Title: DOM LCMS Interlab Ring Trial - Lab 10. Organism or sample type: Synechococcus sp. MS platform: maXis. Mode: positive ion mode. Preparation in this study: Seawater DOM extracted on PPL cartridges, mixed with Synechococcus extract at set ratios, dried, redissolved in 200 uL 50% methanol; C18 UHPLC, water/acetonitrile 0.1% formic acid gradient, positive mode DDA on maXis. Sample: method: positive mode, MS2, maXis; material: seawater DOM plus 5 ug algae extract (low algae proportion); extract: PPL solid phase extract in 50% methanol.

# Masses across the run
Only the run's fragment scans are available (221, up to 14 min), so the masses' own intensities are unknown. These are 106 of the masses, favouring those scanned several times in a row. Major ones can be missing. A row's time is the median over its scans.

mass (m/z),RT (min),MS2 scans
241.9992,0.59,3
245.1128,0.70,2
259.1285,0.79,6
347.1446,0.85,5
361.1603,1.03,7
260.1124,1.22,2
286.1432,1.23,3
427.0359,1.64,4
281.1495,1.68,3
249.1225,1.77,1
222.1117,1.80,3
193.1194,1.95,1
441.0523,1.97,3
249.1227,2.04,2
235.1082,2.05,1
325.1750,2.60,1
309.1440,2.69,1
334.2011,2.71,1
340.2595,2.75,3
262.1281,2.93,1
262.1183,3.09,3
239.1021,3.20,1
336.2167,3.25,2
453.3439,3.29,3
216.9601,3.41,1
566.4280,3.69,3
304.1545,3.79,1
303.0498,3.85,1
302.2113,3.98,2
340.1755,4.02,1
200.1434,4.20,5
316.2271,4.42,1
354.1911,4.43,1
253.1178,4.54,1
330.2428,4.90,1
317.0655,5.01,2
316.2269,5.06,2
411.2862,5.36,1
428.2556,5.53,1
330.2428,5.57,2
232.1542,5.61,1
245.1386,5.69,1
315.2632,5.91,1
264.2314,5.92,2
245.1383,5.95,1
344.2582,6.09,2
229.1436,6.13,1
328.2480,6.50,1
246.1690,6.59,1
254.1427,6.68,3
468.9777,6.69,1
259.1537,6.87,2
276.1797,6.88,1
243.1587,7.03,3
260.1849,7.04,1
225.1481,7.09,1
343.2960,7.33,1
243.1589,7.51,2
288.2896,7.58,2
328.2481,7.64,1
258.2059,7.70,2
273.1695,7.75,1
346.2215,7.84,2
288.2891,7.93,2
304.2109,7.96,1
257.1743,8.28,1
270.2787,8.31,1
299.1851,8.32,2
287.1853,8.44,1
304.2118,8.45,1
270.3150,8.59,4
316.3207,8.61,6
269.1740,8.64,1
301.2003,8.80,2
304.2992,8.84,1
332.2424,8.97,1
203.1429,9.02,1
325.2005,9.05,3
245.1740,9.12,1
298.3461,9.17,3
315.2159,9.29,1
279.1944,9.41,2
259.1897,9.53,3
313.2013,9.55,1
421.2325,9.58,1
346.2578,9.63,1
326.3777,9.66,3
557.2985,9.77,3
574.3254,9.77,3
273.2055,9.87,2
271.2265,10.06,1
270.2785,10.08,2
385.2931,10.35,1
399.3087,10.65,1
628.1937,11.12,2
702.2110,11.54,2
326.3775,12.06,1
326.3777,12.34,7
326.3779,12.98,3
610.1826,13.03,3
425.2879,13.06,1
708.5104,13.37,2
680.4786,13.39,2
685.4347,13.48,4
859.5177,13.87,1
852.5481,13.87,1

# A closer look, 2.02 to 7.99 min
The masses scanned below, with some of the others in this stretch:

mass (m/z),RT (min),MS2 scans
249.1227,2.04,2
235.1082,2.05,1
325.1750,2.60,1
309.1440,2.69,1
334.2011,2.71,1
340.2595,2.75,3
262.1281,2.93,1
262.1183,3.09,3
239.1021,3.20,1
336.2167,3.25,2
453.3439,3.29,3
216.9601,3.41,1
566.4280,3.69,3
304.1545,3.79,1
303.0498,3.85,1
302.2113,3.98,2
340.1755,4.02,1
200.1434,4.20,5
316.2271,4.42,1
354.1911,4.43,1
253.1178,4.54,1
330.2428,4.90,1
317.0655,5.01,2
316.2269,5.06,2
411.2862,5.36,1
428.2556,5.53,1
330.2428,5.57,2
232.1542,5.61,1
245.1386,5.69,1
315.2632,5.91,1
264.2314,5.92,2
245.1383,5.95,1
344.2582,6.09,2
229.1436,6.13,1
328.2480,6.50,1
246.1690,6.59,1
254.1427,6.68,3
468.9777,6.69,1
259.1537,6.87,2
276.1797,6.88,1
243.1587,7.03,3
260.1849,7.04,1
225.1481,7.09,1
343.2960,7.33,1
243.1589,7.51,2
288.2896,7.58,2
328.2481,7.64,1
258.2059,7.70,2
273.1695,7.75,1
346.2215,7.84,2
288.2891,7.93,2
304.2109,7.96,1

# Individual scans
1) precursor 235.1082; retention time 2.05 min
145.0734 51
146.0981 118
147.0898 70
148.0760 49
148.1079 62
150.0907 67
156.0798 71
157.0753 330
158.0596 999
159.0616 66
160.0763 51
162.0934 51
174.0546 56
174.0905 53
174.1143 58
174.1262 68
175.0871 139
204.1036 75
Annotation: The ion is C12H15N2O3+. This scan alone may not settle the call. (p = 0.94).
Fragment ions: 174.0905 = C11H12NO+ loss of CH3NO2; 174.0546 = C10H8NO2+ loss of C2H7NO; 158.0596 = C10H8NO+ loss of C2H7NO2; 157.0753 = C10H9N2+ loss of C2H6O3; 156.0798 = C11H10N+ loss of CH5NO3; 150.0907 = C9H12NO+ loss of C3H3NO2; 148.0760 = C9H10NO+ loss of C3H5NO2

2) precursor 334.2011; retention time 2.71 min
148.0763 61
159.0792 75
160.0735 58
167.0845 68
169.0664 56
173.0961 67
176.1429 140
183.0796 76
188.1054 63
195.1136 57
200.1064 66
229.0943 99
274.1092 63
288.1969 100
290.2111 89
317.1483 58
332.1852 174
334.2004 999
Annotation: The ion is C19H28NO4+.

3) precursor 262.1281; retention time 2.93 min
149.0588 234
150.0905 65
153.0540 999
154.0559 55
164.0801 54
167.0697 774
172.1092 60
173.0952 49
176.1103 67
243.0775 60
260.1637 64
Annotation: Best ion formula, uncertain: C11H20NO6+. (p = 0.73).
Fragment ions: 167.0697 = C9H11O3+; 153.0540 = C8H9O3+; 150.0905 = C9H12NO+; 149.0588 = C9H9O2+

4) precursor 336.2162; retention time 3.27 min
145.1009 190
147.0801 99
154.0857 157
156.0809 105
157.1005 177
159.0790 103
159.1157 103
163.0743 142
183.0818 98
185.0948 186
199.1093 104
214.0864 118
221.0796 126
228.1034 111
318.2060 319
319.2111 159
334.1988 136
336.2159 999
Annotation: Best ion formula, uncertain: C19H30NO4+.

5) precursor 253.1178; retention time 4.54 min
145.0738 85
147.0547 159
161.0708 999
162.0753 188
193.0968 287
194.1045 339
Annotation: Likely formula C12H16N2O4 ([M+H]+, ion C12H17N2O4+). (p = 0.84).
Chance of each structure for C12H16N2O4 [M+H]+: COC(=O)Nc1cc(C)c(C)cc1NC(=O)OC (5%); COC(=O)Nc1cc(C)c(NC(=O)OC)cc1C (in silico) (5%); not listed (90%)
Fragment ions: 194.1045 = C10H14N2O2+•; 193.0968 = C10H13N2O2+ loss of C2H4O2; 161.0708 = C9H9N2O+ loss of C3H8O3; 147.0547 = C8H7N2O+

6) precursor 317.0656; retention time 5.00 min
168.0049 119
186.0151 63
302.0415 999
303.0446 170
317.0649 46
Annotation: The ion is C16H13O7+. (p = 1.00).
Fragment ions: 317.0649 = C16H13O7+ precursor; 302.0415 = C15H10O7+•; 168.0049 = C7H4O5+•

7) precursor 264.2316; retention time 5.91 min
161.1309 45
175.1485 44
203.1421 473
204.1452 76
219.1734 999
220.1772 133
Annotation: The ion is C17H30NO+. (p = 1.00).
Fragment ions: 219.1734 = C15H23O+ loss of C2H7N; 175.1485 = C13H19+ loss of C4H11NO

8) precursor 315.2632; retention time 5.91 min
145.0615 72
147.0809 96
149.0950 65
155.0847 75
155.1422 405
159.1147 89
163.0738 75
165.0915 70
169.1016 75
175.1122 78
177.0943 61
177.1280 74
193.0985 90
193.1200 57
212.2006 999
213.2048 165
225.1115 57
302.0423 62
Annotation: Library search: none. Ranked ion formulas (unconfirmed): C17H35N2O3+ 0.23.

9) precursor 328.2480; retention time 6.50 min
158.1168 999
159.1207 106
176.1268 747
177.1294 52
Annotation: [M+H]+ of C18H33NO4; probably CC(C)CC1NC(=O)CCCCCCCC(C)OC(=O)CC1O or a near isomer. (p = 0.74).
Chance of each structure for C18H33NO4 [M+H]+: CC(C)CC1NC(=O)CCCCCCCC(C)OC(=O)CC1O (24%); not listed (76%)
Fragment ions: 176.1268 = C8H18NO3+; 158.1168 = C8H16NO2+

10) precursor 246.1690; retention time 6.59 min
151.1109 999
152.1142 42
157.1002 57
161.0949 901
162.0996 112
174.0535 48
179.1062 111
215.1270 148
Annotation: Likely formula C12H20O4 ([M+NH4]+, ion C12H24NO4+). (p = 0.72).
Fragment ions: 215.1270 = C11H19O4+ loss of CH5N; 179.1062 = C11H15O2+; 161.0949 = C11H13O+; 157.1002 = C12H13+; 151.1109 = C10H15O+

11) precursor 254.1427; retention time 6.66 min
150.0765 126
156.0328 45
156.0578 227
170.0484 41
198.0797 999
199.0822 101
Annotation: Putatively Irgarol (C11H19N5S, [M+H]+): c1(SC)nc(NC2CC2)nc(NC(C)(C)C)n1 No standard was run, so an isomer is possible.
Fragment ions: 198.0797 = C7H12N5S+ (*Nc1nc(NC2CC2)nc(SC)n1); 170.0484 = C5H8N5S+ loss of C6H12; 156.0578 = C6H10N3S+ loss of C5H10N2; 150.0765 = C6H8N5+

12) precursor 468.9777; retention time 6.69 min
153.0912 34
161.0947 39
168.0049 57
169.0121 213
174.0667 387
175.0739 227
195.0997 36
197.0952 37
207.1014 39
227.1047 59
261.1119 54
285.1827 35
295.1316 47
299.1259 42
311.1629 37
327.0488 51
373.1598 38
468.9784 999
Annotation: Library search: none. Formula: undetermined. Low-mass fragments fit 153.0912 C9H13O2+.

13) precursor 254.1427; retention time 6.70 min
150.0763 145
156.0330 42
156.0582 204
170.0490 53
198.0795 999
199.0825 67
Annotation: C11H19N5S, seen as [M+H]+. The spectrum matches Irgarol, CSc1nc(NC2CC2)nc(NC(C)(C)C)n1 (MSI level 2).
Fragment ions: 198.0795 = C7H12N5S+ (*Nc1nc(NC2CC2)nc(SC)n1); 170.0490 = C5H8N5S+ loss of C6H12; 156.0582 = C6H10N3S+ loss of C5H10N2; 150.0763 = C6H8N5+

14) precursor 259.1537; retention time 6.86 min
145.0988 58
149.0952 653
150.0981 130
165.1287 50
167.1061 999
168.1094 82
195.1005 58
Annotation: Likely formula C13H22O5 ([M+H]+, ion C13H23O5+). (p = 0.90).
Fragment ions: 195.1005 = C11H15O3+; 167.1061 = C10H15O2+ loss of C3H8O3; 149.0952 = C10H13O+

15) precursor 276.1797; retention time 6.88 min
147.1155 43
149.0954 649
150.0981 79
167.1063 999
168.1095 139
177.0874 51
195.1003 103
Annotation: Elutes with scan 14, and the two masses fit one molecule, C13H22O5, as [M+H]+ there and [M+NH4]+ here. So this ion is probably C13H26NO5+.
Fragment ions: 195.1003 = C11H15O3+; 167.1063 = C10H15O2+; 149.0954 = C10H13O+; 147.1155 = C11H15+

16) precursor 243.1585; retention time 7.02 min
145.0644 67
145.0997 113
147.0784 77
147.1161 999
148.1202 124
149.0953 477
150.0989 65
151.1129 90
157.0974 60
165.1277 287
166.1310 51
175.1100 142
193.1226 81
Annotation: The ion is C13H23O4+. This ion alone may not settle the call. (p = 0.95).
Fragment ions: 193.1226 = C12H17O2+; 165.1277 = C11H17O+ loss of C2H6O3; 149.0953 = C10H13O+; 147.1161 = C11H15+; 145.0644 = C10H9O+

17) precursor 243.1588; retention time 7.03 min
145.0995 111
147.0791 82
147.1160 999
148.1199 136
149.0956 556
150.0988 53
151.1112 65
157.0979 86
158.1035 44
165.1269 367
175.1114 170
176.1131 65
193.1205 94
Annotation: Likely formula C13H22O4 ([M+H]+, ion C13H23O4+). (p = 0.94).
Fragment ions: 175.1114 = C12H15O+; 165.1269 = C11H17O+ loss of C2H6O3; 151.1112 = C10H15O+ loss of C3H8O3; 149.0956 = C10H13O+; 147.1160 = C11H15+; 147.0791 = C10H11O+

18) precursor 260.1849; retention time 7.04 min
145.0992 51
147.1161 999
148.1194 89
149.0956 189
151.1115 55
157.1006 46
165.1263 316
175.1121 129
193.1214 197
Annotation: Appears at about the same time as scan 17, and the two masses fit one molecule, C13H22O4, as [M+H]+ there and [M+NH4]+ here. That would make the ion C13H26NO4+.
Fragment ions: 193.1214 = C12H17O2+; 175.1121 = C12H15O+; 165.1263 = C11H17O+; 157.1006 = C12H13+; 151.1115 = C10H15O+; 149.0956 = C10H13O+; 147.1161 = C11H15+

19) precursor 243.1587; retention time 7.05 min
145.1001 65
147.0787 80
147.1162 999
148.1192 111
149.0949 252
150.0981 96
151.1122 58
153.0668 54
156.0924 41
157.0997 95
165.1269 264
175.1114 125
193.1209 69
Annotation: Likely formula C13H22O4 ([M+H]+, ion C13H23O4+). (p = 0.94).
Fragment ions: 193.1209 = C12H17O2+; 175.1114 = C12H15O+; 165.1269 = C11H17O+ loss of C2H6O3; 157.0997 = C12H13+; 151.1122 = C10H15O+ loss of C3H8O3; 149.0949 = C10H13O+; 147.1162 = C11H15+; 145.1001 = C11H13+

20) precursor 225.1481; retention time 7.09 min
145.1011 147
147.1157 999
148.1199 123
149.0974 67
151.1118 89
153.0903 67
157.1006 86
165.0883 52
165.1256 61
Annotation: The ion is C13H21O3+. (p = 0.98).
Chance of each structure: CC(=O)OCC12CC=C(C)C(C1)C(C)OC2 as [M+H]+ (12%); CC(=O)OC1CCC2(C)CCCC(O)C2(O)C1 as [M+H-H2O]+ (5%); not listed (83%)
Fragment ions: 157.1006 = C12H13+; 153.0903 = C9H13O2+ loss of C4H8O; 151.1118 = C10H15O+ loss of C3H6O2; 147.1157 = C11H15+ loss of C2H6O3; 145.1011 = C11H13+

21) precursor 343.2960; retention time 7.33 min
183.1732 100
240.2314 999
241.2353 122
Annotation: The ion is C19H39N2O3+. (p = 1.00).
Fragment ions: 240.2314 = C15H30NO+; 183.1732 = C12H23O+

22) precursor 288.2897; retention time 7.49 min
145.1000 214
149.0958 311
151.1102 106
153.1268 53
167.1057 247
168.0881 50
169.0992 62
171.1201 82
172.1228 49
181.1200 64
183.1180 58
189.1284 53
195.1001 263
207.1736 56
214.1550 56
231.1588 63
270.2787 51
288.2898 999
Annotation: Best ion formula, uncertain: C17H38NO2+.

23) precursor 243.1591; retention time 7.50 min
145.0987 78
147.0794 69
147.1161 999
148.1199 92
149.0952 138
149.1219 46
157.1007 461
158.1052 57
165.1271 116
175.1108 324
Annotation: Likely formula C13H22O4 ([M+H]+, ion C13H23O4+). (p = 0.94).
Fragment ions: 175.1108 = C12H15O+; 165.1271 = C11H17O+ loss of C2H6O3; 157.1007 = C12H13+; 149.0952 = C10H13O+; 147.1161 = C11H15+; 147.0794 = C10H11O+

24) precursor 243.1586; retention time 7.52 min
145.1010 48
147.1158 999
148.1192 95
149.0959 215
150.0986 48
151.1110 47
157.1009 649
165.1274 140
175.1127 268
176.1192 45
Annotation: Likely formula C13H22O4 ([M+H]+, ion C13H23O4+). (p = 0.94).
Fragment ions: 165.1274 = C11H17O+ loss of C2H6O3; 157.1009 = C12H13+; 151.1110 = C10H15O+ loss of C3H8O3; 149.0959 = C10H13O+; 147.1158 = C11H15+; 145.1010 = C11H13+

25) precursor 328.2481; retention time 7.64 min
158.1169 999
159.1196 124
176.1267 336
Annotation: [M+H]+ of C18H33NO4; probably CC(C)CC1NC(=O)CCCCCCCC(C)OC(=O)CC1O or a near isomer. (p = 0.74).
Chance of each structure for C18H33NO4 [M+H]+: CC(C)CC1NC(=O)CCCCCCCC(C)OC(=O)CC1O (15%); not listed (85%)
Fragment ions: 176.1267 = C8H18NO3+; 158.1169 = C8H16NO2+

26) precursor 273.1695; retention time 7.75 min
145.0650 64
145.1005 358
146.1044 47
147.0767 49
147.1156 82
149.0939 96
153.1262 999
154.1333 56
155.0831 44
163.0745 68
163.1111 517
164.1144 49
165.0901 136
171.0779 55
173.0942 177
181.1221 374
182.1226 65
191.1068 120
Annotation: Likely formula C14H24O5 ([M+H]+, ion C14H25O5+). (p = 0.99).
Fragment ions: 191.1068 = C12H15O2+; 181.1221 = C11H17O2+ loss of C3H8O3; 163.1111 = C11H15O+; 153.1262 = C10H17O+; 147.1156 = C11H15+; 145.1005 = C11H13+; 145.0650 = C10H9O+

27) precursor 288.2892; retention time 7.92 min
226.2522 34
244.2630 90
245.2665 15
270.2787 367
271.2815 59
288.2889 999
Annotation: The ion is C17H38NO2+. (p = 1.00).
Chance of each structure for C17H37NO2 [M+H]+: 1-[1-hydroxyethyl(tridecyl)amino]ethanol, CCCCCCCCCCCCCN(C(C)O)C(C)O (34%); not listed (66%)
Fragment ions: 288.2889 = C17H38NO2+ precursor; 270.2787 = C17H36NO+ loss of H2O; 244.2630 = C15H34NO+ loss of C2H4O; 226.2522 = C15H32N+ loss of C2H6O2

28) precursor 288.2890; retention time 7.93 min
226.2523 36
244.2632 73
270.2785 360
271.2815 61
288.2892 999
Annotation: The ion is C17H38NO2+. (p = 1.00).
Chance of each structure for C17H37NO2 [M+H]+: 1-[1-hydroxyethyl(tridecyl)amino]ethanol, CCCCCCCCCCCCCN(C(C)O)C(C)O (34%); not listed (66%)
Fragment ions: 288.2892 = C17H38NO2+ precursor; 270.2785 = C17H36NO+ loss of H2O; 244.2632 = C15H34NO+ loss of C2H4O; 226.2523 = C15H32N+ loss of C2H6O2

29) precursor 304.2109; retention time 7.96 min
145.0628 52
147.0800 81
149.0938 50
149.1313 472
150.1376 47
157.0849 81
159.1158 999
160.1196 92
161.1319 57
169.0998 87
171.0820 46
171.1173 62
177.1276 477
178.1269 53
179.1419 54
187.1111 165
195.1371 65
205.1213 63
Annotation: Likely formula C15H26O5 ([M+NH4]+, ion C15H30NO5+). (p = 0.97).
Fragment ions: 205.1213 = C13H17O2+; 195.1371 = C12H19O2+; 187.1111 = C13H15O+; 179.1419 = C12H19O+; 177.1276 = C12H17O+; 161.1319 = C12H17+; 159.1158 = C12H15+; 157.0849 = C8H13O3+; 149.1313 = C11H17+; 147.0800 = C10H11O+

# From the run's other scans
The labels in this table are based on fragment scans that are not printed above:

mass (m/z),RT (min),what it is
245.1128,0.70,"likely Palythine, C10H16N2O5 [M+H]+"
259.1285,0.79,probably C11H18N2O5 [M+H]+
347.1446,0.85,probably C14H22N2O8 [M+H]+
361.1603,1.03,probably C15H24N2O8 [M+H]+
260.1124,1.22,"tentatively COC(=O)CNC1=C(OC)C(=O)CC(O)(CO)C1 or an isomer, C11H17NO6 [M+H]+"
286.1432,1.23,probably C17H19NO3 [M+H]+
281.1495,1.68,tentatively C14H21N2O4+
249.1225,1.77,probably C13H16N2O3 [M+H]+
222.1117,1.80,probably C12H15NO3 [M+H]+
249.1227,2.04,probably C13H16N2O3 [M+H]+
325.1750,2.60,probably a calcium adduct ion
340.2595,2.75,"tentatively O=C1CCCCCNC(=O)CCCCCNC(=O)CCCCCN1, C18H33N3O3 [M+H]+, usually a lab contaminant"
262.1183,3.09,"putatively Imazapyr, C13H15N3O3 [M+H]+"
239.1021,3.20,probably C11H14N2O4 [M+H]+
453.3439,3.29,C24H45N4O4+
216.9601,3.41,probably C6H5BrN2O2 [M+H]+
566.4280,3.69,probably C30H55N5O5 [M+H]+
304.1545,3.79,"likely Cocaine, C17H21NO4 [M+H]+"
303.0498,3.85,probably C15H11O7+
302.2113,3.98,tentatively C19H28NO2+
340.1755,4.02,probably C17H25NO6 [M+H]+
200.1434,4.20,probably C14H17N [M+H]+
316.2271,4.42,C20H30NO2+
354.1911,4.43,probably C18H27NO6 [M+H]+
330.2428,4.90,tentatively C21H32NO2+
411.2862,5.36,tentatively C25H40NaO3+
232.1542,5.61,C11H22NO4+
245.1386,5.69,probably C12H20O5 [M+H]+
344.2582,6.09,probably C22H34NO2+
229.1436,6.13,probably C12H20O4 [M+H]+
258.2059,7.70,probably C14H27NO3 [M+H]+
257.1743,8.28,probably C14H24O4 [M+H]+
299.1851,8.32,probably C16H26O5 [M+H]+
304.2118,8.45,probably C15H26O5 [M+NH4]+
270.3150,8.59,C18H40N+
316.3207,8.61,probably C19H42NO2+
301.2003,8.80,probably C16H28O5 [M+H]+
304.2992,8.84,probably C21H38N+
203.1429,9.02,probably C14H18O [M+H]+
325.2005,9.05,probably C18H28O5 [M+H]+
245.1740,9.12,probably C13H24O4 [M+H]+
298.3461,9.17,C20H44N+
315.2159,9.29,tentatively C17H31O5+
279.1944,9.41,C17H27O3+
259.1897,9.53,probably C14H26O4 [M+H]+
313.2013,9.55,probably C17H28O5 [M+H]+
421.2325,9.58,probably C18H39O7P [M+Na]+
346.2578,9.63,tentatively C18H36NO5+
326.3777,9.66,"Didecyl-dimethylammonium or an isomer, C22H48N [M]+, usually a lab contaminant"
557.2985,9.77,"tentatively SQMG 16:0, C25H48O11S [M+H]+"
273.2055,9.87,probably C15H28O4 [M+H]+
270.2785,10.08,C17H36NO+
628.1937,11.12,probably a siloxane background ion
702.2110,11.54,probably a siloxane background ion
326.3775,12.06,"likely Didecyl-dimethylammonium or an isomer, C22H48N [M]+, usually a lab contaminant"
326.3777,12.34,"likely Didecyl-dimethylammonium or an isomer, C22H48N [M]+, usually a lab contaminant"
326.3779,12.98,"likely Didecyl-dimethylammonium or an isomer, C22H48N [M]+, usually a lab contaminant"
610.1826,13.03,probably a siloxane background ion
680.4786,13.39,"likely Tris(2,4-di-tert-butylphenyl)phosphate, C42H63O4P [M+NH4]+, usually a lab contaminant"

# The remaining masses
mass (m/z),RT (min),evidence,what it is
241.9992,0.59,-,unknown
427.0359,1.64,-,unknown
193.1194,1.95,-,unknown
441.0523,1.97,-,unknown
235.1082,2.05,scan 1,probably C12H15N2O3+
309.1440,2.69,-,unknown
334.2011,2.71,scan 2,probably C19H28NO4+
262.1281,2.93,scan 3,tentatively C11H20NO6+
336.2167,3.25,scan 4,tentatively C19H30NO4+
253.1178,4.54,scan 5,probably C12H16N2O4 [M+H]+
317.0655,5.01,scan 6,C16H13O7+
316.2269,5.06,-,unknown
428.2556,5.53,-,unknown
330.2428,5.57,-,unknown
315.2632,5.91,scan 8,unknown
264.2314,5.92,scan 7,C17H30NO+
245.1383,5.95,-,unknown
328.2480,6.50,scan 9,"likely CC(C)CC1NC(=O)CCCCCCCC(C)OC(=O)CC1O or an isomer, C18H33NO4 [M+H]+"
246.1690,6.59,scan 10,probably C12H20O4 [M+NH4]+
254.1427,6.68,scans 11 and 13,"putatively Irgarol, C11H19N5S [M+H]+"
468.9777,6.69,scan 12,unknown
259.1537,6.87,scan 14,probably C13H22O5 [M+H]+
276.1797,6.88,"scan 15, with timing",probably [M+NH4]+ of the molecule that gives 259.1537 (C13H22O5)
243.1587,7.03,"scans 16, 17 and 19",probably C13H22O4 [M+H]+
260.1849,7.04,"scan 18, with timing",probably [M+NH4]+ of the molecule that gives 243.1587 (C13H22O4)
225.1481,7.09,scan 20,C13H21O3+
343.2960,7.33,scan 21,C19H39N2O3+
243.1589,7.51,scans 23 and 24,probably C13H22O4 [M+H]+
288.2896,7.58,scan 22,tentatively C17H38NO2+
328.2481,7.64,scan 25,"likely CC(C)CC1NC(=O)CCCCCCCC(C)OC(=O)CC1O or an isomer, C18H33NO4 [M+H]+"
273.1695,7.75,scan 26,probably C14H24O5 [M+H]+
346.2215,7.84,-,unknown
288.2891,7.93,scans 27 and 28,C17H38NO2+
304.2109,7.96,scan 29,probably C15H26O5 [M+NH4]+
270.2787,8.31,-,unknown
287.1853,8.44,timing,probably [M+H]+ of the molecule that gives 304.2118 (C15H26O5)
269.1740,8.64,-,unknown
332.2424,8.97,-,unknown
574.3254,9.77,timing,probably [M+NH4]+ of the molecule that gives 557.2985 (tentatively SQMG 16:0)
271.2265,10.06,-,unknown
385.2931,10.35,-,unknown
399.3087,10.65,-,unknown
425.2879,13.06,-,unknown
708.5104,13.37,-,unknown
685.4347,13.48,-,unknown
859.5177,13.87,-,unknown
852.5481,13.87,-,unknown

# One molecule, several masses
- At 6.87 min, 2 masses probably come from one molecule, C13H22O5: 259.1537 [M+H]+ and 276.1797 [M+NH4]+.
- At 7.03 min, 2 masses probably come from one molecule, C13H22O4: 243.1587 [M+H]+ and 260.1849 [M+NH4]+.
- At 8.45 min, 2 masses probably come from one molecule, C15H26O5: 304.2118 [M+NH4]+ and 287.1853 [M+H]+.
- At 9.77 min, 2 masses probably come from one molecule, tentatively SQMG 16:0 (C25H48O11S): 557.2985 [M+H]+ and 574.3254 [M+NH4]+.